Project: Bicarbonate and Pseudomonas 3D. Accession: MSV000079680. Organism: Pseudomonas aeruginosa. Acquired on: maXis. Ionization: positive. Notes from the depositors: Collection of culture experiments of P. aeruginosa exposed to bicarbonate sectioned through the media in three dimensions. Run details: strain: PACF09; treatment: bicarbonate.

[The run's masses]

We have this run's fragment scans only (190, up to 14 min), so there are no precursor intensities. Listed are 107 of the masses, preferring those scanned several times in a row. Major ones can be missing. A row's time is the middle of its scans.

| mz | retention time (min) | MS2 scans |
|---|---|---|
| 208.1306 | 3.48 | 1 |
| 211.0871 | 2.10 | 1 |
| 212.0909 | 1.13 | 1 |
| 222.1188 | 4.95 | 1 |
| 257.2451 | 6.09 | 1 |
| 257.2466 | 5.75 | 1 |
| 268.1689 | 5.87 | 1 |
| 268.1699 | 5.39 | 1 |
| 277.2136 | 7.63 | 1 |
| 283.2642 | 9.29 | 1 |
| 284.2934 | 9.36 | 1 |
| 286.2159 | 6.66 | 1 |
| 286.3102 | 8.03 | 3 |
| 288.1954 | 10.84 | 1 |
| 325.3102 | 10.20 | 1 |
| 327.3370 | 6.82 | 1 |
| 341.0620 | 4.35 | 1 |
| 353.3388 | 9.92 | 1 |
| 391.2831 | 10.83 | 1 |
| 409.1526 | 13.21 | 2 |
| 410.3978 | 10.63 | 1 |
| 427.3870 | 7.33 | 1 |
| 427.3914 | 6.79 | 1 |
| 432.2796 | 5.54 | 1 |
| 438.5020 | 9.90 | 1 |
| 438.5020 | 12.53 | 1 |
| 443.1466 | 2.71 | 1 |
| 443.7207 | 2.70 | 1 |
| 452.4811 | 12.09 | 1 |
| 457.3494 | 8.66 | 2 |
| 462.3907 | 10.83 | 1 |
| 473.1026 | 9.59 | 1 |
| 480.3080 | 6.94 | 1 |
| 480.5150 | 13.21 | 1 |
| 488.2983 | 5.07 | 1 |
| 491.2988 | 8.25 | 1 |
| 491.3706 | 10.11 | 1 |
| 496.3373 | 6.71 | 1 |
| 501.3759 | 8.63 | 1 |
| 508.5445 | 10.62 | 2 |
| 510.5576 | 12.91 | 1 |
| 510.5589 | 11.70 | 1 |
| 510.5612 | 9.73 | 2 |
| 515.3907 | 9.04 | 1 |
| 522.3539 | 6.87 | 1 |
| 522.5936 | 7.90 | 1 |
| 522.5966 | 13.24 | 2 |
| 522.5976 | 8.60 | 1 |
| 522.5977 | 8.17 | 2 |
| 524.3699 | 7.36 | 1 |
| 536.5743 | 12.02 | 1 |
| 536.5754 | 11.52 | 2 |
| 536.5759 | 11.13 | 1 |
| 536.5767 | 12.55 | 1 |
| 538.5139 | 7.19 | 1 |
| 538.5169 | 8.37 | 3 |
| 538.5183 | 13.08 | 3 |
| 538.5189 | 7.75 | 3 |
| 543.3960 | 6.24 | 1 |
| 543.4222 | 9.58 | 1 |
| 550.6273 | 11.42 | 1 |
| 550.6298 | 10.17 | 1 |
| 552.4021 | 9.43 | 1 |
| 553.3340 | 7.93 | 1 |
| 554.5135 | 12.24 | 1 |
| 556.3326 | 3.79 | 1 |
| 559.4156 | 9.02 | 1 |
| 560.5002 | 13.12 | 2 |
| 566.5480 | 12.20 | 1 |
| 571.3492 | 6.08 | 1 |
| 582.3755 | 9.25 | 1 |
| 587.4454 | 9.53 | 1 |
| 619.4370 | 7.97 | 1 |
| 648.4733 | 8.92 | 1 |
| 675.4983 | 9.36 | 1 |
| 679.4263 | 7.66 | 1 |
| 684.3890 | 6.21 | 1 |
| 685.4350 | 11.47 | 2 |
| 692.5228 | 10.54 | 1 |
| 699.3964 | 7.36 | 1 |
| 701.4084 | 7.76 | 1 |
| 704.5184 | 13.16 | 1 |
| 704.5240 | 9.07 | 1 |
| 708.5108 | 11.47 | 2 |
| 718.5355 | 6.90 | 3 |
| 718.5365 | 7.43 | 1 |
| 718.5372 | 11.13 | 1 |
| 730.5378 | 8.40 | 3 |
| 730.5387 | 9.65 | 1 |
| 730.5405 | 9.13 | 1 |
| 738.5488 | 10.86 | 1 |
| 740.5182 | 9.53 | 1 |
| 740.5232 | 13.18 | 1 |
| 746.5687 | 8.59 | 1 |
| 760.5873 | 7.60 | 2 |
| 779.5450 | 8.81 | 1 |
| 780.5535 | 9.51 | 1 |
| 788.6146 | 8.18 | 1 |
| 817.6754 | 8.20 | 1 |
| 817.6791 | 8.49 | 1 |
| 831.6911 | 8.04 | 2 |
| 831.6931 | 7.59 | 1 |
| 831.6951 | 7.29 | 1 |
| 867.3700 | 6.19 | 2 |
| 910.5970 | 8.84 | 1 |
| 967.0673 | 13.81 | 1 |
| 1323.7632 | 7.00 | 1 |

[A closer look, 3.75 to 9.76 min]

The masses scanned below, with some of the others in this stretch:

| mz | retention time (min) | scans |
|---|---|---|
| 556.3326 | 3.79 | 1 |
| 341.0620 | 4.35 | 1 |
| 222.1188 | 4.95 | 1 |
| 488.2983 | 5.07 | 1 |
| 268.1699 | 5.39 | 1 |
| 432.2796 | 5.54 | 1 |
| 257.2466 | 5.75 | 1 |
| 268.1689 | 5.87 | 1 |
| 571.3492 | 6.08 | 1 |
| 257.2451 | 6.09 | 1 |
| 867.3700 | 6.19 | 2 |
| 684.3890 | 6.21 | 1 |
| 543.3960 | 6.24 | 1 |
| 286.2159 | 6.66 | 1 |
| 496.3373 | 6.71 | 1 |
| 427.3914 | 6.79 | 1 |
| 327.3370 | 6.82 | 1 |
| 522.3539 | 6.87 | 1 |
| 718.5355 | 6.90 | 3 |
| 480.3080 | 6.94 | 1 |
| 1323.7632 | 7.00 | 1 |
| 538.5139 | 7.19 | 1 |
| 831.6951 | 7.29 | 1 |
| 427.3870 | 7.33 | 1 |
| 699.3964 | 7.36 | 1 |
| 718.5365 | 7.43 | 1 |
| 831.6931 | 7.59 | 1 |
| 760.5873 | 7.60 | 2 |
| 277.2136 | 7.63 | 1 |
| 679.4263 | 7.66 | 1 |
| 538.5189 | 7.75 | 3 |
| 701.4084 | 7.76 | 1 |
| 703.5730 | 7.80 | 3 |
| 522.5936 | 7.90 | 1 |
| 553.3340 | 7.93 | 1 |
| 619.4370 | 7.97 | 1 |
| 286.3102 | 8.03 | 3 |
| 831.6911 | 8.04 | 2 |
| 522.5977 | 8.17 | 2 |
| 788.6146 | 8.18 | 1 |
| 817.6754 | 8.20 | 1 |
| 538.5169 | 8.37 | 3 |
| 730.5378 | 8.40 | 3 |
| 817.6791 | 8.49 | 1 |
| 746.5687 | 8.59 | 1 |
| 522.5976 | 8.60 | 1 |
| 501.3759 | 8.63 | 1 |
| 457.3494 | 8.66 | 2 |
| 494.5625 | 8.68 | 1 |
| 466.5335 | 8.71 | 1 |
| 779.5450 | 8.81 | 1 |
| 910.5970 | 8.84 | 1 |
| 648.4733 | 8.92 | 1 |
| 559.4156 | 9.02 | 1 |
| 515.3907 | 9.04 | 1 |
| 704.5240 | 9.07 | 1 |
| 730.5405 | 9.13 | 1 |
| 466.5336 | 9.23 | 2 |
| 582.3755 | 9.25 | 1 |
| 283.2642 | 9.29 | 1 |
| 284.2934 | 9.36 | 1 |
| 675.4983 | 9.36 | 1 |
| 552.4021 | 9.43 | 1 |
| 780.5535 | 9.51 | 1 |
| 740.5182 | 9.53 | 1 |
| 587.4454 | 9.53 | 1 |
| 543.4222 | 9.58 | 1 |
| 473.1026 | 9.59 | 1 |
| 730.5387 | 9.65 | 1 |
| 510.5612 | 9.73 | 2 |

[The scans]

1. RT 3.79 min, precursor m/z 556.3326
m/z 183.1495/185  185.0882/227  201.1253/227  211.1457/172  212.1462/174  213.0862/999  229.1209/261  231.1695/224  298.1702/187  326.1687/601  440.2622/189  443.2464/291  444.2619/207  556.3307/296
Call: Best ion formula, uncertain: C26H46N5O8+. Confidence 0.54.
Annotated peaks: 556.3307 C26H46N5O8+ precursor; 443.2464 C20H35N4O7+; 298.1702 C9H24N5O6+; 231.1695 C11H23N2O3+; 229.1209 C15H17O2+; 213.0862 C9H13N2O4+; 201.1253 C12H15N3+•; 183.1495 C10H19N2O+

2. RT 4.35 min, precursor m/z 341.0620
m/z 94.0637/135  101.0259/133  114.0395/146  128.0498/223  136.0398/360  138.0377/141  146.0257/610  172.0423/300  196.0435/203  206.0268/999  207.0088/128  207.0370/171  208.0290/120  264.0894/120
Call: Best ion formula, uncertain: C14H17N2O4S2+. Confidence 0.54.
Annotated peaks: 206.0268 C10H8NO2S+; 196.0435 C9H10NO2S+; 172.0423 C7H10NO2S+; 146.0257 C5H8NO2S+; 138.0377 C7H8NS+; 136.0398 C7H6NO2+; 128.0498 C9H6N+; 94.0637 C6H8N+

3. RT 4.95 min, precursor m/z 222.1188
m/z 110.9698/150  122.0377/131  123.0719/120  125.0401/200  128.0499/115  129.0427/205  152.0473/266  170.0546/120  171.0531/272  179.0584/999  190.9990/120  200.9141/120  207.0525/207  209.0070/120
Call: No confident formula. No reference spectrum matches.

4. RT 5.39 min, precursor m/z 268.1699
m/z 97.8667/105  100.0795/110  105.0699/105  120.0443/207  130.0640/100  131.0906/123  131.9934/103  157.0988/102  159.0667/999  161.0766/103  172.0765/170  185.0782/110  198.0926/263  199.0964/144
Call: Ion C18H22NO+, likely [M+H]+ of C18H21NO; structure open. Confidence 0.81.
Annotated peaks: 198.0926 C13H12NO+ (C5H10 lost); 172.0765 C11H10NO+ (C7H12 lost); 159.0667 C10H9NO+•; 130.0640 C9H8N+; 120.0443 C7H6NO+; 105.0699 C8H9+

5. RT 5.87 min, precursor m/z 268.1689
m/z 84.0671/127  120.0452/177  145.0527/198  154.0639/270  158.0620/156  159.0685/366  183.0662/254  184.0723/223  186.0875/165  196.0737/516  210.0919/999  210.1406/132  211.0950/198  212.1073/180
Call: Ion C18H22NO+, likely [M+H]+ of C18H21NO; structure open. Confidence 0.82.
Annotated peaks: 212.1073 C14H14NO+ (C4H8 lost); 210.1406 C16H18+•; 210.0919 C14H12NO+ (C4H10 lost); 183.0662 C12H9NO+•; 159.0685 C10H9NO+•; 154.0639 C11H8N+; 145.0527 C9H7NO+•; 120.0452 C7H6NO+

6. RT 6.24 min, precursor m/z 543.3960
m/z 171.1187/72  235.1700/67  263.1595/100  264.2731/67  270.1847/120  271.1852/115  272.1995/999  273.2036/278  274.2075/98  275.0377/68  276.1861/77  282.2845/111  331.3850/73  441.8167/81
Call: Best ion formula, uncertain: C36H51N2O2+. A better scan would help confirm this. Confidence 0.81.
Annotated peaks: 272.1995 C18H26NO+; 270.1847 C18H24NO+; 235.1700 C15H23O2+

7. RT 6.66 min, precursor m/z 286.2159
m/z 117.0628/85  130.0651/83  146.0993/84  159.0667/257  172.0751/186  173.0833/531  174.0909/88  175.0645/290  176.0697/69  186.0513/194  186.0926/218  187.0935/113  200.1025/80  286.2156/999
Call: Ion C19H28NO+, likely [M+H]+ of C19H27NO; structure open.

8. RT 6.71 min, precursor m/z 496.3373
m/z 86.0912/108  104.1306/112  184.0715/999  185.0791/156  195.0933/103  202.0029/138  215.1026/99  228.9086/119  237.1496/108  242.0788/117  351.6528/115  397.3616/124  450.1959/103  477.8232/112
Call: Best ion formula, uncertain: C24H51NO7P+. A better scan would help confirm this. Confidence 0.82.
Annotated peaks: 242.0788 C7H17NO6P+; 237.1496 C14H21O3+; 215.1026 C7H20O5P+; 185.0791 C9H13O4+

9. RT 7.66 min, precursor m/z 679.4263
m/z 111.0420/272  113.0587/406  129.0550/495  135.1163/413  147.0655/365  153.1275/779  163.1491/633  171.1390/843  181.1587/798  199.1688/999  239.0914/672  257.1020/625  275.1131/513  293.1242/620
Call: Tentatively CCCCCCCCCC(CC(=O)OC(CCCCCCC)CC(=O)O)OC1OC(C)C(O)C(O)C1OC1OC(C)C(O)C(O)C1O or a related isomer (C34H62O13, [M+H]+). Confidence 0.52.
Structure candidates for C34H62O13 [M+H]+, most likely first: CCCCCCCCCC(CC(=O)OC(CCCCCCC)CC(=O)O)OC1OC(C)C(O)C(O)C1OC1OC(C)C(O)C(O)C1O, p=0.18; CCCCCCCCCC(CC(=O)O)OC(=O)CC(CCCCCCC)OC1OC(C)C(O)C(O)C1OC1OC(C)C(O)C(O)C1O, p=0.14; none of these, p=0.68
Annotated peaks: 293.1242 C12H21O8+; 275.1131 C12H19O7+; 257.1020 C12H17O6+; 239.0914 C12H15O5+; 199.1688 C12H23O2+; 181.1587 C12H21O+; 171.1390 C10H19O2+; 163.1491 C12H19+; 153.1275 C10H17O+; 147.0655 C6H11O4+; 135.1163 C10H15+; 129.0550 C6H9O3+; 113.0587 C6H9O2+

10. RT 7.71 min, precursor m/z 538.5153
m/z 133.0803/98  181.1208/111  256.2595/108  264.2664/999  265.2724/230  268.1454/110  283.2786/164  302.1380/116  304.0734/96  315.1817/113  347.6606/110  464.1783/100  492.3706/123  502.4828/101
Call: Best ion formula, uncertain: C34H68NO3+. A better scan would help confirm this.

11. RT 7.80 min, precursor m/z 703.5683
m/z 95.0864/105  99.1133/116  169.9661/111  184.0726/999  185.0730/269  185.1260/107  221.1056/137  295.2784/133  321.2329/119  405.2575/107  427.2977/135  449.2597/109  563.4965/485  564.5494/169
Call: Fragments with one fitting formula: 95.0864 C7H11+. No confident formula. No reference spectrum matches.

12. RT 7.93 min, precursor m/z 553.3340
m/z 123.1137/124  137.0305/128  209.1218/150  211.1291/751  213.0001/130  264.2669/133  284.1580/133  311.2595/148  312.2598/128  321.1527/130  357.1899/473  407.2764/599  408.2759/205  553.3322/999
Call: Ion C28H50NaO9+, likely [M+Na]+ of C28H50O9; structure open. A better scan would help confirm this. Confidence 0.91.
Structure candidates for C28H50O9 [M+Na]+, most likely first: CCCCCCC=CCC(CC(=O)OC(CCCCCCC)CC(=O)O)OC1OC(C)C(O)C(O)C1O, p=0.11; CCCCCCCC=CC(CC(=O)O)OC(=O)CC(CCCCCCC)OC1OC(C)C(O)C(O)C1O (in silico), p=0.10; none of these, p=0.79
Annotated peaks: 553.3322 C28H50NaO9+ precursor; 407.2764 C22H40NaO5+; 311.2595 C19H35O3+; 213.0001 C6H6NaO7+; 211.1291 C10H20NaO3+

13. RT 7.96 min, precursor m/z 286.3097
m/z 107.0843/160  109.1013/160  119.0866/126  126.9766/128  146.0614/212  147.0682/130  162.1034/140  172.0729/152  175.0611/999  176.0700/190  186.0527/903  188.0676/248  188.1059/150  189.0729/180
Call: No confident formula. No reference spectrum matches.

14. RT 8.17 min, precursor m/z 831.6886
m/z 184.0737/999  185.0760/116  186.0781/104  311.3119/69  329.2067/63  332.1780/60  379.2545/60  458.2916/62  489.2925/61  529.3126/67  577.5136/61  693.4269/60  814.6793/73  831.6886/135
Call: Best ion formula, uncertain: C47H96N2O7P+. A better scan would help confirm this. Confidence 0.68.
Annotated peaks: 831.6886 C47H96N2O7P+ precursor; 184.0737 C5H15NO4P+

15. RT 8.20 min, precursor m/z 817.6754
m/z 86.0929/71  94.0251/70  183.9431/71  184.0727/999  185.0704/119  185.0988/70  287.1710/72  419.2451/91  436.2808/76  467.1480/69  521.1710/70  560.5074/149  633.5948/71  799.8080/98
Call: Best ion formula, uncertain: C46H94N2O7P+. A better scan would help confirm this. Confidence 0.68.
Annotated peaks: 287.1710 C10H28N2O5P+; 185.0704 C11H9N2O+; 184.0727 C5H15NO4P+

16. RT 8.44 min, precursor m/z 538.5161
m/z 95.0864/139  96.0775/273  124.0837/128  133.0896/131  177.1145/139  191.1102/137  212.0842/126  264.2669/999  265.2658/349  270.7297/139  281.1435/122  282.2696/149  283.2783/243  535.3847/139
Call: Ion formula C34H68NO3+; adduct and structure open. A better scan would help confirm this. Some main peaks are unassigned, so the spectrum may be mixed.

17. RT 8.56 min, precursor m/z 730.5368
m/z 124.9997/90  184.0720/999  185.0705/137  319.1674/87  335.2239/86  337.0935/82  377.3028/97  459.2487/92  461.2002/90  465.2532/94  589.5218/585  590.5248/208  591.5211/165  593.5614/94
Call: Best ion formula, uncertain: C40H77NO8P+. Confidence 0.82.
Annotated peaks: 589.5218 C38H69O4+; 459.2487 C23H40O7P+; 377.3028 C24H41O3+; 184.0720 C5H15NO4P+; 124.9997 C2H6O4P+

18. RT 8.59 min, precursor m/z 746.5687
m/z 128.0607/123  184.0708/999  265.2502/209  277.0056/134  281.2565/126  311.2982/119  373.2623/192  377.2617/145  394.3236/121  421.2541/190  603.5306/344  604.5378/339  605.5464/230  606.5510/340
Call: Best ion formula, uncertain: C41H81NO8P+. Confidence 0.79. Likely class: Glycerophospholipids.
Annotated peaks: 605.5464 C39H73O4+; 604.5378 C35H75NO4P+; 603.5306 C39H71O4+; 265.2502 C18H33O+; 128.0607 C10H8+•

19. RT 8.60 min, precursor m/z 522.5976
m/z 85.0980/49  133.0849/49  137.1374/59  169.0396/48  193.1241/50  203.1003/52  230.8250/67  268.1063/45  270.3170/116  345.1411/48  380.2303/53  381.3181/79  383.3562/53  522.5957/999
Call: Best ion formula, uncertain: C36H76N+.

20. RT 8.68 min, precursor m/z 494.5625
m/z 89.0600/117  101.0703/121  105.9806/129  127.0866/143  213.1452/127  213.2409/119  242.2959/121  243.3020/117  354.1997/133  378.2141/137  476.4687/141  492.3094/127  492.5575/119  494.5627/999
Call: Best ion formula, uncertain: C34H72N+. A better scan would help confirm this. Some main peaks are unassigned, so the spectrum may be mixed.

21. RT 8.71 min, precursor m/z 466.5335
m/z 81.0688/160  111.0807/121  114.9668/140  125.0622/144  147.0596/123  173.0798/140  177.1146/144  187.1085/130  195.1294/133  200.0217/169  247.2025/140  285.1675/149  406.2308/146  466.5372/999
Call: Best ion formula, uncertain: C32H68N+. A better scan would help confirm this. Some main peaks are unassigned, so the spectrum may be mixed.

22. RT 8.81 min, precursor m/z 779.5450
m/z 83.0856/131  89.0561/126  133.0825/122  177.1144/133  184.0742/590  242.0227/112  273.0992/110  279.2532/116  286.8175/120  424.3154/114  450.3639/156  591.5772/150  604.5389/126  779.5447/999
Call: Fragments with one fitting formula: 83.0856 C6H11+. No confident formula. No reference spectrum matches.

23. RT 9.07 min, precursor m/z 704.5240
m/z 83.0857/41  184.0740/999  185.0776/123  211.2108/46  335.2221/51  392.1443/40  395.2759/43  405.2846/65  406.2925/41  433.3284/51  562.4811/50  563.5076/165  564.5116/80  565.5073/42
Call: Best ion formula, uncertain: C38H75NO8P+. Confidence 0.84.
Annotated peaks: 562.4811 C35H64NO4+; 395.2759 C23H39O5+; 335.2221 C20H31O4+; 83.0857 C6H11+

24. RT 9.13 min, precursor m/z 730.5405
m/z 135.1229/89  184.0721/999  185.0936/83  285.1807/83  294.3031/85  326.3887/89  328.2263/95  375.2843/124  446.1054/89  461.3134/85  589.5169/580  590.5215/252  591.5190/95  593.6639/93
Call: Best ion formula, uncertain: C40H77NO8P+. Confidence 0.81.
Annotated peaks: 589.5169 C38H69O4+; 285.1807 C12H30O5P+; 185.0936 C6H18O4P+; 184.0721 C5H15NO4P+

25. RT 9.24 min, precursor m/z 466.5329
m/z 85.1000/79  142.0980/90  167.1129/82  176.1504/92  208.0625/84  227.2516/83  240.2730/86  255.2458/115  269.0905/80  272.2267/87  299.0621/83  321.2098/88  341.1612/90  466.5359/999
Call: Best ion formula, uncertain: C32H68N+. A better scan would help confirm this.

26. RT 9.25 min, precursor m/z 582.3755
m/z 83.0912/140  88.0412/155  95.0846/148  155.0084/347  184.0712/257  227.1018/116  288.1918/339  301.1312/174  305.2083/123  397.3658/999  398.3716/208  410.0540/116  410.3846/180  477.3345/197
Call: Tentatively the lipid PS O-22:0 (C28H56NO9P, [M+H]+). A better scan would help confirm this. Confidence 0.54.
Annotated peaks: 477.3345 C25H50O6P+; 397.3658 C25H49O3+; 305.2083 C19H29O3+; 95.0846 C7H11+

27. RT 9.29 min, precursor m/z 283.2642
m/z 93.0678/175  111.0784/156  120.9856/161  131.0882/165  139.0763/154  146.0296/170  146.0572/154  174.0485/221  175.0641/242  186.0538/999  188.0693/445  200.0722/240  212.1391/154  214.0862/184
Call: Best ion formula, uncertain: C18H35O2+. A better scan would help confirm this. Some main peaks are unassigned, so the spectrum may be mixed.

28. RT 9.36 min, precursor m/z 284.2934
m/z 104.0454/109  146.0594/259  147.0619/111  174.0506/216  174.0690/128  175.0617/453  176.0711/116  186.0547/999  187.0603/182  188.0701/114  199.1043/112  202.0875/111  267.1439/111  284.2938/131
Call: Best ion formula, uncertain: C18H38NO+. A better scan would help confirm this. Some main peaks are unassigned, so the spectrum may be mixed.

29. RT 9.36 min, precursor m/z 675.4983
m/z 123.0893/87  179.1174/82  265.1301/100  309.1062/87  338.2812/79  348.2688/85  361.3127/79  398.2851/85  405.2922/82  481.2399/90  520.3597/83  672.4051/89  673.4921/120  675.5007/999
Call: Best ion formula, uncertain: C37H72O8P+. This ion alone may not settle the call.

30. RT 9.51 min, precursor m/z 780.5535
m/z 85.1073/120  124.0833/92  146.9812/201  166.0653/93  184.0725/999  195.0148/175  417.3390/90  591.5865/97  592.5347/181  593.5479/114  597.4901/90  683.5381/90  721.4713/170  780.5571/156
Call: Probably PC 36:5, C44H78NO8P, as [M+H]+. Confidence 0.74.
Annotated peaks: 780.5571 C44H79NO8P+ precursor; 683.5381 C40H76O6P+ (C4H3NO2 lost); 593.5479 C38H73O4+; 591.5865 C43H75+; 184.0725 C5H15NO4P+; 166.0653 C12H8N+

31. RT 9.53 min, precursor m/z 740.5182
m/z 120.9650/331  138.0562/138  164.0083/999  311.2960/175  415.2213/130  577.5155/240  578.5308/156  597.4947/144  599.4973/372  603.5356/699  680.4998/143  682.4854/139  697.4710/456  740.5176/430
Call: Probably PE 34:1, C39H76NO8P, as [M+Na]+. Confidence 0.74.
Annotated peaks: 740.5176 C39H76NNaO8P+ precursor; 599.4973 C37H68NaO4+; 597.4947 C34H71NaO4P+; 311.2960 C20H39O2+; 164.0083 C2H8NNaO4P+

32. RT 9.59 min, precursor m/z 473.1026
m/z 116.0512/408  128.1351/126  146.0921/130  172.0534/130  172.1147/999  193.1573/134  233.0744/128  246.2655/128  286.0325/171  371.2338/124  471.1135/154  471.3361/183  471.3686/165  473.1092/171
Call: No confident formula. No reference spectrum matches.

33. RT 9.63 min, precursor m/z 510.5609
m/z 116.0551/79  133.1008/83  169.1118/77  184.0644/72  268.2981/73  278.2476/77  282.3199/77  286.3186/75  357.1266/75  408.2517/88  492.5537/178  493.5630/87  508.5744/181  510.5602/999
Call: Best ion formula, uncertain: C34H72NO+. A better scan would help confirm this.

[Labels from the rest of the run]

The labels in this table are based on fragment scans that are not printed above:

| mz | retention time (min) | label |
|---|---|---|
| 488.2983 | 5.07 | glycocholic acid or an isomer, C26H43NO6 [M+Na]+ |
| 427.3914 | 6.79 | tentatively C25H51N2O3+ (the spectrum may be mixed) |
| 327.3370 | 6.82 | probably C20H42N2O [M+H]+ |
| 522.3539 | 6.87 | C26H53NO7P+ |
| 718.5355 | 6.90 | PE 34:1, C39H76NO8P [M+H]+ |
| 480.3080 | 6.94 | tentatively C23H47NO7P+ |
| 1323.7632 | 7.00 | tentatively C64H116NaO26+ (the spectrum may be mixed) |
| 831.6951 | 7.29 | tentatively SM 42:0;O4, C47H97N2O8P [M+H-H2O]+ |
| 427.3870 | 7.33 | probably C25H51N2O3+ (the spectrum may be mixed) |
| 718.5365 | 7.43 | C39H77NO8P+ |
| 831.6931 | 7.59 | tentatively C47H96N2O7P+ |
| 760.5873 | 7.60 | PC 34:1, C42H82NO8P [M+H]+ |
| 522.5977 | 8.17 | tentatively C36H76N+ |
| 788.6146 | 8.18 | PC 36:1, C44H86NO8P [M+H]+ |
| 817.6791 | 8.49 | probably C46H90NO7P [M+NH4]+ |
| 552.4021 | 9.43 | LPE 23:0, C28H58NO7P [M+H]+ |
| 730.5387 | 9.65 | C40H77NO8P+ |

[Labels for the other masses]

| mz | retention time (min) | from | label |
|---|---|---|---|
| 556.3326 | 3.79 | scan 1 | tentatively C26H46N5O8+ |
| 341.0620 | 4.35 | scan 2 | tentatively C14H17N2O4S2+ |
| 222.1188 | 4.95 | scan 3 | not assigned |
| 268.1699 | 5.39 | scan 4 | probably C18H21NO [M+H]+ |
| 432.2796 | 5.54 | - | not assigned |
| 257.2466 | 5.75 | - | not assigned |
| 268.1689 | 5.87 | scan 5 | probably C18H21NO [M+H]+ |
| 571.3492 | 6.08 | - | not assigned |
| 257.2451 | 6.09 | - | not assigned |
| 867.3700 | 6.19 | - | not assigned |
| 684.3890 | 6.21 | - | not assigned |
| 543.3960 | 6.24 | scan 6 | tentatively C36H51N2O2+ |
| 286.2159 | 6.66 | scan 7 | probably C19H27NO [M+H]+ |
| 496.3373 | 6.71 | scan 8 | tentatively C24H51NO7P+ |
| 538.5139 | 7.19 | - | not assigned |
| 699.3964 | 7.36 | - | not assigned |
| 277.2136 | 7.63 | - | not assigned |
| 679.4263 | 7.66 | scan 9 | tentatively CCCCCCCCCC(CC(=O)OC(CCCCCCC)CC(=O)O)OC1OC(C)C(O)C(O)C1OC1OC(C)C(O)C(O)C1O or an isomer, C34H62O13 [M+H]+ |
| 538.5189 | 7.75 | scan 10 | tentatively C34H68NO3+ |
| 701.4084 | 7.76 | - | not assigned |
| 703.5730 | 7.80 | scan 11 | not assigned |
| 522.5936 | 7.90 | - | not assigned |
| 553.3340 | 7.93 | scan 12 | probably C28H50O9 [M+Na]+ |
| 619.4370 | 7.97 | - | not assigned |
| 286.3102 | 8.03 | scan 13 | not assigned |
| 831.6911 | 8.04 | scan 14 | tentatively C47H96N2O7P+ |
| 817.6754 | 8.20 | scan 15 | tentatively C46H94N2O7P+ |
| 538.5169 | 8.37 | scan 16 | probably C34H68NO3+ (the spectrum may be mixed) |
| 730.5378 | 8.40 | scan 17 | tentatively C40H77NO8P+ |
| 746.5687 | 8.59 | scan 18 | tentatively C41H81NO8P+ |
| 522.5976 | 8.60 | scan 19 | tentatively C36H76N+ |
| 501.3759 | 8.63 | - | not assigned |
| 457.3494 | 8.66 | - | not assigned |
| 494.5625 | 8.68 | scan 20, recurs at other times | tentatively C34H72N+ (the spectrum may be mixed) (perhaps background, or a peak's tail) |
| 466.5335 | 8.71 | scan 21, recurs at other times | tentatively C32H68N+ (the spectrum may be mixed) (perhaps background, or a peak's tail) |
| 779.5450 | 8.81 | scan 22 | not assigned |
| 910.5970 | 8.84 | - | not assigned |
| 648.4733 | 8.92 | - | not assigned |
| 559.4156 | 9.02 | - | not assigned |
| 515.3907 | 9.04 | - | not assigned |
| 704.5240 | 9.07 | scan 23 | tentatively C38H75NO8P+ |
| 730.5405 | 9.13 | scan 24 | tentatively C40H77NO8P+ |
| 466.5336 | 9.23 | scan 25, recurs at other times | tentatively C32H68N+ (perhaps background, or a peak's tail) |
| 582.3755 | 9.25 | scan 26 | tentatively PS O-22:0, C28H56NO9P [M+H]+ |
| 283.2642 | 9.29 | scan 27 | tentatively C18H35O2+ (the spectrum may be mixed) |
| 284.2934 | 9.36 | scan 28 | tentatively C18H38NO+ (the spectrum may be mixed) |
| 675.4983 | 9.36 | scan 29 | tentatively C37H72O8P+ |
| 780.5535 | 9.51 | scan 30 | likely PC 36:5, C44H78NO8P [M+H]+ |
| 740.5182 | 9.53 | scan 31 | likely PE 34:1, C39H76NO8P [M+Na]+ |
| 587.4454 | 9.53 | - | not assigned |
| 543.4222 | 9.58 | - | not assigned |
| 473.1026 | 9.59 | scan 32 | not assigned |
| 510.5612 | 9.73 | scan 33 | tentatively C34H72NO+ |